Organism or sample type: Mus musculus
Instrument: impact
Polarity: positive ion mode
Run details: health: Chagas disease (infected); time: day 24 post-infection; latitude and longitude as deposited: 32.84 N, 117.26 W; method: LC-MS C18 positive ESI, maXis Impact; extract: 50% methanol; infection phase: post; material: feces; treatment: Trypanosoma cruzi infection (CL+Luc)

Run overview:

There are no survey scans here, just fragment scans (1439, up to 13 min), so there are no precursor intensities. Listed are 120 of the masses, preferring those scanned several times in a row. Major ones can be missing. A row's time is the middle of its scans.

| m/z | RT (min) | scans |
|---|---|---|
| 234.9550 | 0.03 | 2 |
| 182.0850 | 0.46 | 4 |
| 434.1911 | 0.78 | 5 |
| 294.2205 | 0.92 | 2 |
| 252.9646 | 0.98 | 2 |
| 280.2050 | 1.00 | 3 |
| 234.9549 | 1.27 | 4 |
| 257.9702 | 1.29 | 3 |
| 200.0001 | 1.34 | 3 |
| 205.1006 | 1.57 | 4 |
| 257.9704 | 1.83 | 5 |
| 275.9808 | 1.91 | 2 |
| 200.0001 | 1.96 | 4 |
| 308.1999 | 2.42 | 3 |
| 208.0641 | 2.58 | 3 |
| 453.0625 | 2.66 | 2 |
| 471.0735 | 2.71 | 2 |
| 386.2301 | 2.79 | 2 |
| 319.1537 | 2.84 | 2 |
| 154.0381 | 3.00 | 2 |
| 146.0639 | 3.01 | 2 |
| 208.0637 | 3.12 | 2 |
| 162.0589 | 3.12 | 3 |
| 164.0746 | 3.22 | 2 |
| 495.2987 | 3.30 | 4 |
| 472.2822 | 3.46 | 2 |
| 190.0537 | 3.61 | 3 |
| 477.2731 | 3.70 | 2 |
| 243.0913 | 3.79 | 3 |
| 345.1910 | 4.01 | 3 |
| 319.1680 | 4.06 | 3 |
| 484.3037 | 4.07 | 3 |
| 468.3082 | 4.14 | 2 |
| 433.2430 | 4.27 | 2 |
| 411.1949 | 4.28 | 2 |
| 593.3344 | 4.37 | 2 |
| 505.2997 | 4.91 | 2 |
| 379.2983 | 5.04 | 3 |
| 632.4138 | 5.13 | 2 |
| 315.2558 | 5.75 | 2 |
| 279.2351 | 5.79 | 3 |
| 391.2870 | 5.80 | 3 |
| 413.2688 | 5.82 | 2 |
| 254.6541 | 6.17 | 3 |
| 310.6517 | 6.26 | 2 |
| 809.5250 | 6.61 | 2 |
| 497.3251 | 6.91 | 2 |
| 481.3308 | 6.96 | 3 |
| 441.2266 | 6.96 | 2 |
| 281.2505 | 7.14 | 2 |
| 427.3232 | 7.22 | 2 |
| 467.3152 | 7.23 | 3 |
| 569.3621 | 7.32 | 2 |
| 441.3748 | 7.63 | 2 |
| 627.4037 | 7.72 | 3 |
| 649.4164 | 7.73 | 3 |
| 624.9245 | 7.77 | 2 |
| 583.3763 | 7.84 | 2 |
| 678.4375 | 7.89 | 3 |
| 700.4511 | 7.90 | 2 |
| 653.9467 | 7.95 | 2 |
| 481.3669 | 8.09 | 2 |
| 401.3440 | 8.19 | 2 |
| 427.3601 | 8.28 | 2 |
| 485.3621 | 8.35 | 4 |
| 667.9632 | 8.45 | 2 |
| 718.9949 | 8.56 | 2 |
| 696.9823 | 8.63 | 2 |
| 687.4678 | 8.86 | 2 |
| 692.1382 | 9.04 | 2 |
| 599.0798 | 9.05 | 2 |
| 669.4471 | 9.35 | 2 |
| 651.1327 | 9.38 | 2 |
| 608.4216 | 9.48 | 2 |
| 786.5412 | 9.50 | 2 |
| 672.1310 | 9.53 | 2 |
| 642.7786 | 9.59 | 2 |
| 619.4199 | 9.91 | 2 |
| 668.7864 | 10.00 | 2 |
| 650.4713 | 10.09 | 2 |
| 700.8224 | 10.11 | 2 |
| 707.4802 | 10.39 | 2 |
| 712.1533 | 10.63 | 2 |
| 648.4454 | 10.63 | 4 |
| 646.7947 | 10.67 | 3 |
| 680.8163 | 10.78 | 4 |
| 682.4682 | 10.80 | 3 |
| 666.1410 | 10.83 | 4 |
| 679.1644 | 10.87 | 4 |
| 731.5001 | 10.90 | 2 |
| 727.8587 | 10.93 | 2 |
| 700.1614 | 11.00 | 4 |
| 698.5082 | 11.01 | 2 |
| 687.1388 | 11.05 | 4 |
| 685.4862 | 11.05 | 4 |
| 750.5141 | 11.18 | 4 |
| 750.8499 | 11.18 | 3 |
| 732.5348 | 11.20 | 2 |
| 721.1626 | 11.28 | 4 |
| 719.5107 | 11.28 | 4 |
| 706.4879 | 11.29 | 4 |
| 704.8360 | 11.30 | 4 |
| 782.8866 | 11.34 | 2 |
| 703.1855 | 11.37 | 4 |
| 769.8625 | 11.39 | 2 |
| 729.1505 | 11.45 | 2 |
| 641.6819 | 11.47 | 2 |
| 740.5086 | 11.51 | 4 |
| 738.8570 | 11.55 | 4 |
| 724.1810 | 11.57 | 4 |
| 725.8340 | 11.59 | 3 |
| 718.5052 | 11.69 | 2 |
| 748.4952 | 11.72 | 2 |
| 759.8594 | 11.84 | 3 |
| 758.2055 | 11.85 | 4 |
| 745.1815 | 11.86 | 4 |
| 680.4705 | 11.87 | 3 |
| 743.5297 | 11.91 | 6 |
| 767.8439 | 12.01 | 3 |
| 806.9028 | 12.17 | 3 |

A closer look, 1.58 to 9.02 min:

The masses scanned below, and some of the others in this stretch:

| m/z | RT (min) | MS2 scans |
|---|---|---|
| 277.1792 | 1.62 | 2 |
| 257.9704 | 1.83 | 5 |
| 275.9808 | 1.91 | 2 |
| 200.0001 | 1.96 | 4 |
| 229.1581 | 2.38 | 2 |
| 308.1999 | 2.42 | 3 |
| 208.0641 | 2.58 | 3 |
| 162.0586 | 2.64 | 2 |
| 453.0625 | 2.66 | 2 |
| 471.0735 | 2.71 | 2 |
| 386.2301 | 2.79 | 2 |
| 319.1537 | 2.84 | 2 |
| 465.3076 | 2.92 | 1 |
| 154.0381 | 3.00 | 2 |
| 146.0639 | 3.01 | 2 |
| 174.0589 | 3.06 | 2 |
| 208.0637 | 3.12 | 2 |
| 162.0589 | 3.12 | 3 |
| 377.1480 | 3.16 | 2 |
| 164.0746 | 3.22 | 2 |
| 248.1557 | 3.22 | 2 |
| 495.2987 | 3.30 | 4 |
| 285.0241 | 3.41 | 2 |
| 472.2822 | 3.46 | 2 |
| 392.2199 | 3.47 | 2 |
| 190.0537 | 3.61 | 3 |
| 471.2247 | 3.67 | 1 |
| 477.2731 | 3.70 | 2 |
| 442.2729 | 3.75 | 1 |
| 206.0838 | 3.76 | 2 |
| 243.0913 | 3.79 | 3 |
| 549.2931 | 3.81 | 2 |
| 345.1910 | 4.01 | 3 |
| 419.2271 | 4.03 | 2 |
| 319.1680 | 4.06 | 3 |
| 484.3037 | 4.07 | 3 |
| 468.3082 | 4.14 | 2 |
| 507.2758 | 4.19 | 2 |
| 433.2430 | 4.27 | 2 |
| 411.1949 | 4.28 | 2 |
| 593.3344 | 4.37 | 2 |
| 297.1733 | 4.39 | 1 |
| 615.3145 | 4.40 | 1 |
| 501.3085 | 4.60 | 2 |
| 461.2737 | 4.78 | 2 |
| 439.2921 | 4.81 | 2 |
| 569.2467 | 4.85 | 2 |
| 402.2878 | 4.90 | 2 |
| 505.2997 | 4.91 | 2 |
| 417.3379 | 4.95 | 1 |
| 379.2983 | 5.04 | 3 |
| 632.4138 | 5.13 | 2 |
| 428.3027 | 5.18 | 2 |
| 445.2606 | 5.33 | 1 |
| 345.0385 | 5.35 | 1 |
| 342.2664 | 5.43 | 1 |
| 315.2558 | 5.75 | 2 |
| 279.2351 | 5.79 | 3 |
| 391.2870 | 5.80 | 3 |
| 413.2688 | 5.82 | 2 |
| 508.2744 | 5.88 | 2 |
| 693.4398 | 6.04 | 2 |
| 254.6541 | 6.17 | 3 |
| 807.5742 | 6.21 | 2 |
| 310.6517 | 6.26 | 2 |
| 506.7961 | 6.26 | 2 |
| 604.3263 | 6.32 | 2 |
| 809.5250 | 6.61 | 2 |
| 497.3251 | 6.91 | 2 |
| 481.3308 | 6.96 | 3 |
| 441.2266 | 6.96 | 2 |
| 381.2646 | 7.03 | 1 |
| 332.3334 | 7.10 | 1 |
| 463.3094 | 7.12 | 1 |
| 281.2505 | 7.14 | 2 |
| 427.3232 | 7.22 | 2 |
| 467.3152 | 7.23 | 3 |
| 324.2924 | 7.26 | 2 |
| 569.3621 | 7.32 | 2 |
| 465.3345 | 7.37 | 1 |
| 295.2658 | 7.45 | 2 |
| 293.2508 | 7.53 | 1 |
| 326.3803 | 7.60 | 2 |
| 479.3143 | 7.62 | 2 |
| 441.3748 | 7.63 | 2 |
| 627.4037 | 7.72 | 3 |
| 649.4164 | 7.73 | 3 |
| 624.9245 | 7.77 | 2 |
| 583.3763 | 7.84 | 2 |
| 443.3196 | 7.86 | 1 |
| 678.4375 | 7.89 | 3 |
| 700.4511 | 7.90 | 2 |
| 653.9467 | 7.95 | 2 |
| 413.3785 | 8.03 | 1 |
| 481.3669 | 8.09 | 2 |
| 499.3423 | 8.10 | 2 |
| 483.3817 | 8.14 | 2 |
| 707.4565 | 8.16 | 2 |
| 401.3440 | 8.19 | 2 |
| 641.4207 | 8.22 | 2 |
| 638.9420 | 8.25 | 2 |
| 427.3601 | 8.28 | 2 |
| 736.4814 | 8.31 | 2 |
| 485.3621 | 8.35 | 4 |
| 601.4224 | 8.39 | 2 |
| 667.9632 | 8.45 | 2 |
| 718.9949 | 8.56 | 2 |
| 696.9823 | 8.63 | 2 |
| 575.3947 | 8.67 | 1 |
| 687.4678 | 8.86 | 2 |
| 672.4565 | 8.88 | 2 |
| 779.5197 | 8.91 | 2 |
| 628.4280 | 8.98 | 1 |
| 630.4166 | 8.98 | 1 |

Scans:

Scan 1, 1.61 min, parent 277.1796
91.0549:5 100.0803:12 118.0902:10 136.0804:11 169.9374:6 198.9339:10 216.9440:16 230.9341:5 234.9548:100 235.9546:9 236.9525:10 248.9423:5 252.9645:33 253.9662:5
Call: Ion formula probably C17H25O3+. This spectrum alone may not be enough to confirm it. Some main peaks are unassigned, so the spectrum may be mixed.

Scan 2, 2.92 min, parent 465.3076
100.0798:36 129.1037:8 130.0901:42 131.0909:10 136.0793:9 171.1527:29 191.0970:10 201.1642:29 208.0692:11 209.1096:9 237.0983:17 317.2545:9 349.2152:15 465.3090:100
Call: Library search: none. No confident formula.

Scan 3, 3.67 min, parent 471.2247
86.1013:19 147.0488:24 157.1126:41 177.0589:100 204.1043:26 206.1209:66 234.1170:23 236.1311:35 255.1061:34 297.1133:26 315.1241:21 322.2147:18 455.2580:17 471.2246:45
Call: C24H31N4O6+; most likely C24H30N4O6 as [M+H]+. No structure assigned.

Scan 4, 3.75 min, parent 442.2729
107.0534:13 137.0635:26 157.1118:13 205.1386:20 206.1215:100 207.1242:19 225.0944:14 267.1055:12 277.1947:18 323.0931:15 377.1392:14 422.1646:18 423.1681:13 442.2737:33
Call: Ion formula probably C25H36N3O4+. Some main peaks are unassigned, so the spectrum may be mixed.

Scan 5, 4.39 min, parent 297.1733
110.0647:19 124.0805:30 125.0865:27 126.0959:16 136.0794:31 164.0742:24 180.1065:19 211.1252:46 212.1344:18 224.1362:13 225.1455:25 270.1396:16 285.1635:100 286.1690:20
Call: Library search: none. No confident formula.

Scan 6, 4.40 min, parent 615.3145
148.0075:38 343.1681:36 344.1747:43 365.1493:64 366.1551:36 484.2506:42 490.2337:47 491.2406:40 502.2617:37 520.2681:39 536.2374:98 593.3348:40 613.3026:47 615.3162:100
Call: Ion formula probably C33H44N4NaO6+.
Annotated peaks: 615.3162 = precursor; 520.2681 = C29H39NNaO6+ loss of C4H5N3; 491.2406 = C28H36NaO6+; 344.1747 = C20H23N3NaO+

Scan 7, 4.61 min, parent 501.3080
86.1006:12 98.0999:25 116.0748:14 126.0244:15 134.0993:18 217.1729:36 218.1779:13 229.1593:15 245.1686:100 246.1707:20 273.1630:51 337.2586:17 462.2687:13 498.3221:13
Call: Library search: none. No confident formula.

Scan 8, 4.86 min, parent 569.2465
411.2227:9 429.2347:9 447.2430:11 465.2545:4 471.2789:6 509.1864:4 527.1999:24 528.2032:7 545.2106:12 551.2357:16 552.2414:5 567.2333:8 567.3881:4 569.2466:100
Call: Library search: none. No confident formula. Precursor loses H2O to 551.2357, C3H6 to 527.1999.

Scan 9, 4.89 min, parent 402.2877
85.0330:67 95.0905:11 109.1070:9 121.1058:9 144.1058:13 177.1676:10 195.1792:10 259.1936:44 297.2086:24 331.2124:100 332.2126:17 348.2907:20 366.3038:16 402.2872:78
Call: Ion formula C21H40NO6+; adduct and structure open.
Annotated peaks: 402.2872 = precursor; 331.2124 = C17H31O6+ loss of C4H9N; 297.2086 = C17H29O4+; 259.1936 = C14H27O4+

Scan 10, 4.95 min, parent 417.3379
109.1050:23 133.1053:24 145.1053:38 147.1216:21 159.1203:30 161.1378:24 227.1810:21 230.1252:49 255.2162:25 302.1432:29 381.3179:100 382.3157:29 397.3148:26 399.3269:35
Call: Ion formula C27H45O3+; adduct and structure open. Some main peaks are unassigned, so the spectrum may be mixed.

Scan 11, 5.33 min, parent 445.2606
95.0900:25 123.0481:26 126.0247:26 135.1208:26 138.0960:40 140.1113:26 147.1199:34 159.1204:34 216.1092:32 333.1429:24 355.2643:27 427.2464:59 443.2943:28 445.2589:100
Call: Ion formula probably C26H37O6+.

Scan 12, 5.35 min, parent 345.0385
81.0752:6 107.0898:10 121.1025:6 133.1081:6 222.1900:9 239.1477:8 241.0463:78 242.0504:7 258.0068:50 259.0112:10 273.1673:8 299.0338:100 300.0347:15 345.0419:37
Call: C16H13N2O3S2+; most likely C16H12N2O3S2 as [M+H]+. No structure assigned.
Annotated peaks: 345.0419 = precursor; 299.0338 = C15H11N2OS2+ loss of CH2O2; 258.0068 = C13H8NOS2+ loss of C3H5NO2
Candidates for C16H12N2O3S2 [M+H]+, with the chance of each: COc1ccc2c(ccc3nc(C4=NC(C(=O)O)CS4)sc32)c1 (in silico): 0.09; O=C(O)C1CSC(C2=NC3=CC(C=c4cc(O)ccc4=C3)S2)=N1: 0.03; not listed: 0.88

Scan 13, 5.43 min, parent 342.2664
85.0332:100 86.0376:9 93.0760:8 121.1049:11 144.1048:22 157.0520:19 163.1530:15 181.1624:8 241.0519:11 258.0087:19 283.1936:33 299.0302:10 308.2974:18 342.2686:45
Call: Ion formula probably C19H36NO4+. This scan alone may not settle the call. Some main peaks are unassigned, so the spectrum may be mixed.

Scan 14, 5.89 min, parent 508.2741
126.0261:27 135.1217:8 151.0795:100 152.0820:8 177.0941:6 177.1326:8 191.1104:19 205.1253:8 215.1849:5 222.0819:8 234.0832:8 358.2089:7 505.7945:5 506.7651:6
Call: Ion formula C27H42NO6S+; adduct and structure open.
Annotated peaks: 358.2089 = C18H32NO4S+; 222.0819 = C8H16NO4S+; 215.1849 = C13H27S+; 191.1104 = C9H19O2S+; 177.1326 = C9H21OS+; 151.0795 = C6H15O2S+

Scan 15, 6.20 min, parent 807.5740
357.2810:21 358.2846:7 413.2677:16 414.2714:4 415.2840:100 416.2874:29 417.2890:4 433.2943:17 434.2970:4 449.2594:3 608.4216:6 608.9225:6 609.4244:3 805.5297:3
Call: Ion formula C48H80NaO8+; adduct and structure open. Class: Steroids and steroid derivatives.
Annotated peaks: 413.2677 = C24H38NaO4+

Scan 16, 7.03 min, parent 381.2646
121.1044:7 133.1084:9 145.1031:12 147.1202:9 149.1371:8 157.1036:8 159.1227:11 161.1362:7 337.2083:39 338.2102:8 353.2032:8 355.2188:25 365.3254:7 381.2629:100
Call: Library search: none. No confident formula.

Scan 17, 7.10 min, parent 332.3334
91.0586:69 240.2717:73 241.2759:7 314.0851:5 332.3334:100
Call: Benzyl-dimethyl-tetradecylammonium, CCCCCCCCCCCCCC[N+](C)(C)Cc1ccccc1 or a close isomer (C23H42N, [M]+).
Annotated peaks: 332.3334 = precursor; 240.2717 = C16H34N+ loss of C7H8

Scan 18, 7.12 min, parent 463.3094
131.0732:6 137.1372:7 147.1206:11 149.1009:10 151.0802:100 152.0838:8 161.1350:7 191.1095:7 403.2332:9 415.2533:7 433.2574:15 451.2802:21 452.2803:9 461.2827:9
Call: Ion formula probably C27H43O6+. This spectrum alone may not be enough to confirm it. Some main peaks are unassigned, so the spectrum may be mixed.

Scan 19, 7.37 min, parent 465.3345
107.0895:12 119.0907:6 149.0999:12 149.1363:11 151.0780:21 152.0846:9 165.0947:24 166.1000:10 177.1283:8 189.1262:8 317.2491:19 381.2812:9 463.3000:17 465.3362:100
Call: Ion formula probably C29H46NaO3+. Another ion of the same compound would help confirm this.

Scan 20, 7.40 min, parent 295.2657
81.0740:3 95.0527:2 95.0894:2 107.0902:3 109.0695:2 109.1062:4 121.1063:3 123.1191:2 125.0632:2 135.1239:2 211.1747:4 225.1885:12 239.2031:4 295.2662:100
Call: Ion formula probably C19H35O2+.

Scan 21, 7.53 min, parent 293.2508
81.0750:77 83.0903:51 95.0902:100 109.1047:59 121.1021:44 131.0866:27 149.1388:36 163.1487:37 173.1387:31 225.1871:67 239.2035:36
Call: Ion formula probably C19H33O2+. This scan alone may not settle the call. Some main peaks are unassigned, so the spectrum may be mixed.

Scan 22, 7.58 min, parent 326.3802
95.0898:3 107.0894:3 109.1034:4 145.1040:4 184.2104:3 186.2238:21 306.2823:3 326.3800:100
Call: [M]+ of C22H48N; a weak lead is Didecyl-dimethylammonium, CCCCCCCCCC[N+](C)(C)CCCCCCCCCC or something close to it. Class: Organonitrogen compounds.
Annotated peaks: 326.3800 = precursor; 186.2238 = C12H28N+

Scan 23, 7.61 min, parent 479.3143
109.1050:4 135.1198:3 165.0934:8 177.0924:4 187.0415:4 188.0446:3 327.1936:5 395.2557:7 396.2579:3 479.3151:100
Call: C29H44NaO4+; most likely C29H44O4 as [M+Na]+. No structure assigned.
Annotated peaks: 479.3151 = precursor; 395.2557 = C24H36NaO3+ loss of C5H8O; 327.1936 = C19H28NaO3+; 188.0446 = C9H9NaO3+•; 187.0415 = C11H7O3+; 177.0924 = C11H13O2+
Candidates for C29H44O4 [M+Na]+, with the chance of each: CC(C)=CC(O)C(O)C(C)=CCCC(C)=CCCC1(C)CCc2c(C)c(O)c(C)c(C)c2O1 (in silico): 0.08; CC(=CCCC(C)=CCCC1(C)CCc2c(C)c(O)c(C)c(C)c2O1)CCC=C(CO)CO: 0.04; not listed: 0.88

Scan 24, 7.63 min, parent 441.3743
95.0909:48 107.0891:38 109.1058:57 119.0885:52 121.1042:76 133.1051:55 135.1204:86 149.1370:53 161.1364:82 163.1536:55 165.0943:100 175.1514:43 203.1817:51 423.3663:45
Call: Ion formula probably C30H49O2+. Some main peaks are unassigned, so the spectrum may be mixed.

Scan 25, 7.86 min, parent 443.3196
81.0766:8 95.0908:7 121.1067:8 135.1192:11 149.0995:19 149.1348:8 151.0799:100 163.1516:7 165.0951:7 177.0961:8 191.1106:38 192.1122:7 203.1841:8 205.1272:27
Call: Ion formula probably C28H43O4+. This scan alone may not settle the call. Some main peaks are unassigned, so the spectrum may be mixed.

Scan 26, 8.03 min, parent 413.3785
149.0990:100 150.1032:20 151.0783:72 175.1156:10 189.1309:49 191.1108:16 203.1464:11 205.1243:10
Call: Ion formula probably C29H49O+. This scan alone may not settle the call.

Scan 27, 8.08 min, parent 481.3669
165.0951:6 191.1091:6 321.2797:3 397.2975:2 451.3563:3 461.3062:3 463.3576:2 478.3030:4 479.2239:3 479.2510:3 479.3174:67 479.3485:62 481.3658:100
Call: Ion formula probably C30H50NaO3+. Another ion of the same compound would help confirm this.

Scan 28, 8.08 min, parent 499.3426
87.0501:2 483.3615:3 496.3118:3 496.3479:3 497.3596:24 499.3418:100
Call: Ion formula probably C29H48NaO5+. This scan alone may not settle the call.

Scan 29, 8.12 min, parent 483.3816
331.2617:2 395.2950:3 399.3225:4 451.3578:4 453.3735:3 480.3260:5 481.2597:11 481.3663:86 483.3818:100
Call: Ion formula probably C30H52NaO3+. This scan alone may not settle the call.

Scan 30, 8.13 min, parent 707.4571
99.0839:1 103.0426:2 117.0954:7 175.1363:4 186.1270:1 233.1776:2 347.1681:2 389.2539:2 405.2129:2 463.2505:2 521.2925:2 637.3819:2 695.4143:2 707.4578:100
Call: Ion formula probably C34H68NaO13+. This scan alone may not settle the call.

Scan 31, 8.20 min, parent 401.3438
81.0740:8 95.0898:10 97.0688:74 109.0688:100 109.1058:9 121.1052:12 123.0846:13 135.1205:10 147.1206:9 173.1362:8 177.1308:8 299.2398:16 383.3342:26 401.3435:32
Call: C27H45O2+; most likely C27H44O2 as [M+H]+. No structure assigned. Some main peaks are unassigned, so the spectrum may be mixed.

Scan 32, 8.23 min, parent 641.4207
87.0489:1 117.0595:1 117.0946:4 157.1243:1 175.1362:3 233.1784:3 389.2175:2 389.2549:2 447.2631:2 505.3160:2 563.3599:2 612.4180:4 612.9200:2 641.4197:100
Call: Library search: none. No confident formula.

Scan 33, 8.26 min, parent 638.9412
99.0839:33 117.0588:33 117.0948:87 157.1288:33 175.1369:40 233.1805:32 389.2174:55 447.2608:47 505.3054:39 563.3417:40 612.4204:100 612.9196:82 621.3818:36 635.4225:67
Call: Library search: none. No confident formula.

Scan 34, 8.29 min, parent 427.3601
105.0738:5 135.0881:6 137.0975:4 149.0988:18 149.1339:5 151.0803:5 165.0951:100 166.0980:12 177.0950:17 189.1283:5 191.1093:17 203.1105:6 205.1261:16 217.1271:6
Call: Ion formula C29H47O2+; adduct and structure open. This scan alone may not settle the call. Some main peaks are unassigned, so the spectrum may be mixed.

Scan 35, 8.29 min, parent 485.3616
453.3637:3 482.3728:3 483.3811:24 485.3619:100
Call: Ion formula C29H50NaO4+; adduct and structure open. Another ion of the same compound would help confirm this.

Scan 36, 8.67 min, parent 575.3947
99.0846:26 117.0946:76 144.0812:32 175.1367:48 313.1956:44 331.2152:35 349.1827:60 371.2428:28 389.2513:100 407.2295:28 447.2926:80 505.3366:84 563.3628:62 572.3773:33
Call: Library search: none. No confident formula.

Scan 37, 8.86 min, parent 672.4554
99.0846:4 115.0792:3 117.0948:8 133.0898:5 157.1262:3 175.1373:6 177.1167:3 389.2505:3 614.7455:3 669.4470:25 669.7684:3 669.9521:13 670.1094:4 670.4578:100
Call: Ion formula probably C32H66NO13+. This spectrum alone may not be enough to confirm it. Some main peaks are unassigned, so the spectrum may be mixed.

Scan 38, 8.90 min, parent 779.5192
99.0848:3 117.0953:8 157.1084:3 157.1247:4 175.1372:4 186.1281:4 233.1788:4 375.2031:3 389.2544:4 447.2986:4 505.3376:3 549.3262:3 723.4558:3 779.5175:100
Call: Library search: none. No confident formula. Precursor loses C4H8 to 723.4558.

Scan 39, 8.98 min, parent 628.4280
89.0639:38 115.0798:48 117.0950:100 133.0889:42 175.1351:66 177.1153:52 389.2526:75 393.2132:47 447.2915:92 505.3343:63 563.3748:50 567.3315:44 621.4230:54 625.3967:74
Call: Reads as siloxane background ion. This scan alone may not settle the call.

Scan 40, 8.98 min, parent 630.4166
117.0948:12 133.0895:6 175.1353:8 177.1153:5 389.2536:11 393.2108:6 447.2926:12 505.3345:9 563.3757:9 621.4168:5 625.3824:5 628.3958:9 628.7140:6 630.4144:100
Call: Reads as siloxane background ion. This scan alone may not settle the call.

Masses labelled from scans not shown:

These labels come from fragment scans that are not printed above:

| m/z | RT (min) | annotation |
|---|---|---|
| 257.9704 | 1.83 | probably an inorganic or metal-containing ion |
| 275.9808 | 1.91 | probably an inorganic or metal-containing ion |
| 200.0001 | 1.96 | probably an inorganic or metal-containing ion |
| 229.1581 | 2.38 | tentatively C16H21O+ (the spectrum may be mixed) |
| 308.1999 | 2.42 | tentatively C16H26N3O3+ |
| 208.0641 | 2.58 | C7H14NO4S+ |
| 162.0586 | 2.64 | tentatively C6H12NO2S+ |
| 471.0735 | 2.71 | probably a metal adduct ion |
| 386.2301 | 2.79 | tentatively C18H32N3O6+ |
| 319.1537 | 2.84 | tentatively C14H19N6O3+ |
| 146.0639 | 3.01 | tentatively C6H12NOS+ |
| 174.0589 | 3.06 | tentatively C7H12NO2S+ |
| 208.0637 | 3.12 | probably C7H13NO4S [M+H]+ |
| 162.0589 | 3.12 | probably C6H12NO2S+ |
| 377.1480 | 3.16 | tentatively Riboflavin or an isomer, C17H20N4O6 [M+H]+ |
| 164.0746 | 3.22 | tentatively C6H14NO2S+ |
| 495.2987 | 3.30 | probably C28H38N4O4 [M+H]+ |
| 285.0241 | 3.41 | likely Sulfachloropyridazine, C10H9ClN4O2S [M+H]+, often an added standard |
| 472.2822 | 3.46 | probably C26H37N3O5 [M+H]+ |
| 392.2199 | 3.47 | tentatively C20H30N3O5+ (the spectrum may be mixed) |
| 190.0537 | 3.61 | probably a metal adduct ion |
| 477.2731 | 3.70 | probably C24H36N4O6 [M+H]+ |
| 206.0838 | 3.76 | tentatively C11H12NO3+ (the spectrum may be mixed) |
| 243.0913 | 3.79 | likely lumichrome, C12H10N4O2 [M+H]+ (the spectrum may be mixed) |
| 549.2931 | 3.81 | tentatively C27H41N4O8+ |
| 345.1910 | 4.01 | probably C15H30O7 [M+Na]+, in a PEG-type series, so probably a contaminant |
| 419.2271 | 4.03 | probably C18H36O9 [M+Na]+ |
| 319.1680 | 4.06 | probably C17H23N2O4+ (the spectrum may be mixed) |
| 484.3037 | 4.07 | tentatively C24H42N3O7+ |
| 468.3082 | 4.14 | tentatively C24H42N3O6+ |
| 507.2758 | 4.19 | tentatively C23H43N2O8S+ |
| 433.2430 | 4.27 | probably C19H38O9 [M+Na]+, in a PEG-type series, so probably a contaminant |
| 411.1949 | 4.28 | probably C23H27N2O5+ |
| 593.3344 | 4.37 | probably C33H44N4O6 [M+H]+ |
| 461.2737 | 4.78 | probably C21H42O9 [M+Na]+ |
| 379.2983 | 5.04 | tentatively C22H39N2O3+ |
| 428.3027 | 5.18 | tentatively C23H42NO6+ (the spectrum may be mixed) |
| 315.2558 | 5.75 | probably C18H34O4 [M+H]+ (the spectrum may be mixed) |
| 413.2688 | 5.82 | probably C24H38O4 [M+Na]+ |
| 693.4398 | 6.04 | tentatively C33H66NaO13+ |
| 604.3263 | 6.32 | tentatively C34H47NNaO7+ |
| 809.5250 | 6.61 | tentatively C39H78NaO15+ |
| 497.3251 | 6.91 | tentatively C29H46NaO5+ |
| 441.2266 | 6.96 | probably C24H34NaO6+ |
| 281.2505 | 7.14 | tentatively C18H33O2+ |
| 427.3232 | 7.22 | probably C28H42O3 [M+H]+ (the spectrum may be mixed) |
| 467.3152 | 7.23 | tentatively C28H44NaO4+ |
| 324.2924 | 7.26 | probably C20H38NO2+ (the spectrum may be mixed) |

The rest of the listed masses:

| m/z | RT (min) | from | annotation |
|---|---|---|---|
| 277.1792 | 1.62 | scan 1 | tentatively C17H25O3+ (the spectrum may be mixed) |
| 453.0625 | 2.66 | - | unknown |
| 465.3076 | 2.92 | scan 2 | unknown |
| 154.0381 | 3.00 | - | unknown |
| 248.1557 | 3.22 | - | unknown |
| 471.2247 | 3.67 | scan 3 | probably C24H30N4O6 [M+H]+ |
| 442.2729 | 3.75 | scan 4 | tentatively C25H36N3O4+ (the spectrum may be mixed) |
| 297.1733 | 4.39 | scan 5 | unknown |
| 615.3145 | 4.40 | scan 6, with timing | probably [M+Na]+ of the molecule that gives 593.3344 (C33H44N4O6) |
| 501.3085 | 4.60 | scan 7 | unknown |
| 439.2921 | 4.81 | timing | probably [M+H]+ of the molecule that gives 461.2737 (C21H42O9) |
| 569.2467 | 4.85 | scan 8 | unknown |
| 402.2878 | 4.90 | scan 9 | C21H40NO6+ |
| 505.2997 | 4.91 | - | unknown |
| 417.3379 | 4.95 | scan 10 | probably C27H45O3+ (the spectrum may be mixed) |
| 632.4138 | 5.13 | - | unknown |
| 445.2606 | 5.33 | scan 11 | tentatively C26H37O6+ |
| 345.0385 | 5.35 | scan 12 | probably C16H12N2O3S2 [M+H]+ |
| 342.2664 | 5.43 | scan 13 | tentatively C19H36NO4+ (the spectrum may be mixed) |
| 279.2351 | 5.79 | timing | probably [M+H-2H2O]+ of the molecule that gives 315.2558 (C18H34O4) |
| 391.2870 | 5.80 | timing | probably [M+H]+ of the molecule that gives 413.2688 (C24H38O4) |
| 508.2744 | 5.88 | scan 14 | C27H42NO6S+ |
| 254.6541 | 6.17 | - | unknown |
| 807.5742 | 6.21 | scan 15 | C48H80NaO8+ |
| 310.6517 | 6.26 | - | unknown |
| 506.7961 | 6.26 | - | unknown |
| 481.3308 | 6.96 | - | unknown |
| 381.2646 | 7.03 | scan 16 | unknown |
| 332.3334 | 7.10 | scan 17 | Benzyl-dimethyl-tetradecylammonium or an isomer, C23H42N [M]+, usually a lab contaminant |
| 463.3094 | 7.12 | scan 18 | tentatively C27H43O6+ (the spectrum may be mixed) |
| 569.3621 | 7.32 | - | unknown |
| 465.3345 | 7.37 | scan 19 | tentatively C29H46NaO3+ |
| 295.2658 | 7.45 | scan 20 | tentatively C19H35O2+ |
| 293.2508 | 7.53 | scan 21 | tentatively C19H33O2+ (the spectrum may be mixed) |
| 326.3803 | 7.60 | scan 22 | tentatively Didecyl-dimethylammonium or an isomer, C22H48N [M]+, usually a lab contaminant |
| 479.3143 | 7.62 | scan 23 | probably C29H44O4 [M+Na]+ |
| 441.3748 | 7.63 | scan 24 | tentatively C30H49O2+ (the spectrum may be mixed) |
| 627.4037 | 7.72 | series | probably an ethoxylated polymer, one of a series 44.026 Da apart in neutral mass |
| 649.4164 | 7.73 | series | probably an ethoxylated polymer, one of a series 44.026 Da apart in neutral mass |
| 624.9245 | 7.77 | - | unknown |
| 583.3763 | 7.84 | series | probably an ethoxylated polymer, one of a series 44.026 Da apart in neutral mass |
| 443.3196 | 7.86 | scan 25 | tentatively C28H43O4+ (the spectrum may be mixed) |
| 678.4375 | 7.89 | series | probably an ethoxylated polymer, one of a series 44.026 Da apart in neutral mass |
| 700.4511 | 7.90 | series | probably an ethoxylated polymer, one of a series 44.026 Da apart in neutral mass |
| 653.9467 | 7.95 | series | probably an ethoxylated polymer, one of a series 44.026 Da apart in neutral mass |
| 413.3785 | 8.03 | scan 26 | tentatively C29H49O+ |
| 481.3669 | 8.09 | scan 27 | tentatively C30H50NaO3+ |
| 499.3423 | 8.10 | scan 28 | tentatively C29H48NaO5+ |
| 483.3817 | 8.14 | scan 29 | tentatively C30H52NaO3+ |
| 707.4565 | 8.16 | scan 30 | tentatively C34H68NaO13+, in a PEG-type series, so probably a contaminant |
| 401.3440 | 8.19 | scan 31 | probably C27H44O2 [M+H]+ (the spectrum may be mixed) |
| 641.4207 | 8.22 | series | probably an ethoxylated polymer, one of a series 44.026 Da apart in neutral mass |
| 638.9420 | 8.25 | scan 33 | unknown |
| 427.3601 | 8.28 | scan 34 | probably C29H47O2+ (the spectrum may be mixed) |
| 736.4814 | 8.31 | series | probably an ethoxylated polymer, one of a series 44.026 Da apart in neutral mass |
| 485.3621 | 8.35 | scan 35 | probably C29H50NaO4+ |
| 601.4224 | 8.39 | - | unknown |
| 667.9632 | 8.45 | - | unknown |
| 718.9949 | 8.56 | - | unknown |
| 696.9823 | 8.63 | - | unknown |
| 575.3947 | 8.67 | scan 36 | unknown |
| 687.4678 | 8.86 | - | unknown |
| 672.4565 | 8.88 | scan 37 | tentatively C32H66NO13+ (the spectrum may be mixed) |
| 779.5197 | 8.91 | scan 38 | unknown |
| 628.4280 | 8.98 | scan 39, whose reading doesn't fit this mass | unknown |
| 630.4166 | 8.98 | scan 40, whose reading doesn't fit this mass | unknown |

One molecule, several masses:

- At 4.37 min, 2 masses probably come from one molecule, C33H44N4O6: 593.3344 [M+H]+ and 615.3145 [M+Na]+.
- At 4.78 min, 2 masses probably come from one molecule, C21H42O9: 461.2737 [M+Na]+ and 439.2921 [M+H]+.
- At 5.75 min, 2 masses probably come from one molecule, C18H34O4: 315.2558 [M+H]+ and 279.2351 [M+H-2H2O]+.
- At 5.82 min, 2 masses probably come from one molecule, C24H38O4: 413.2688 [M+Na]+ and 391.2870 [M+H]+.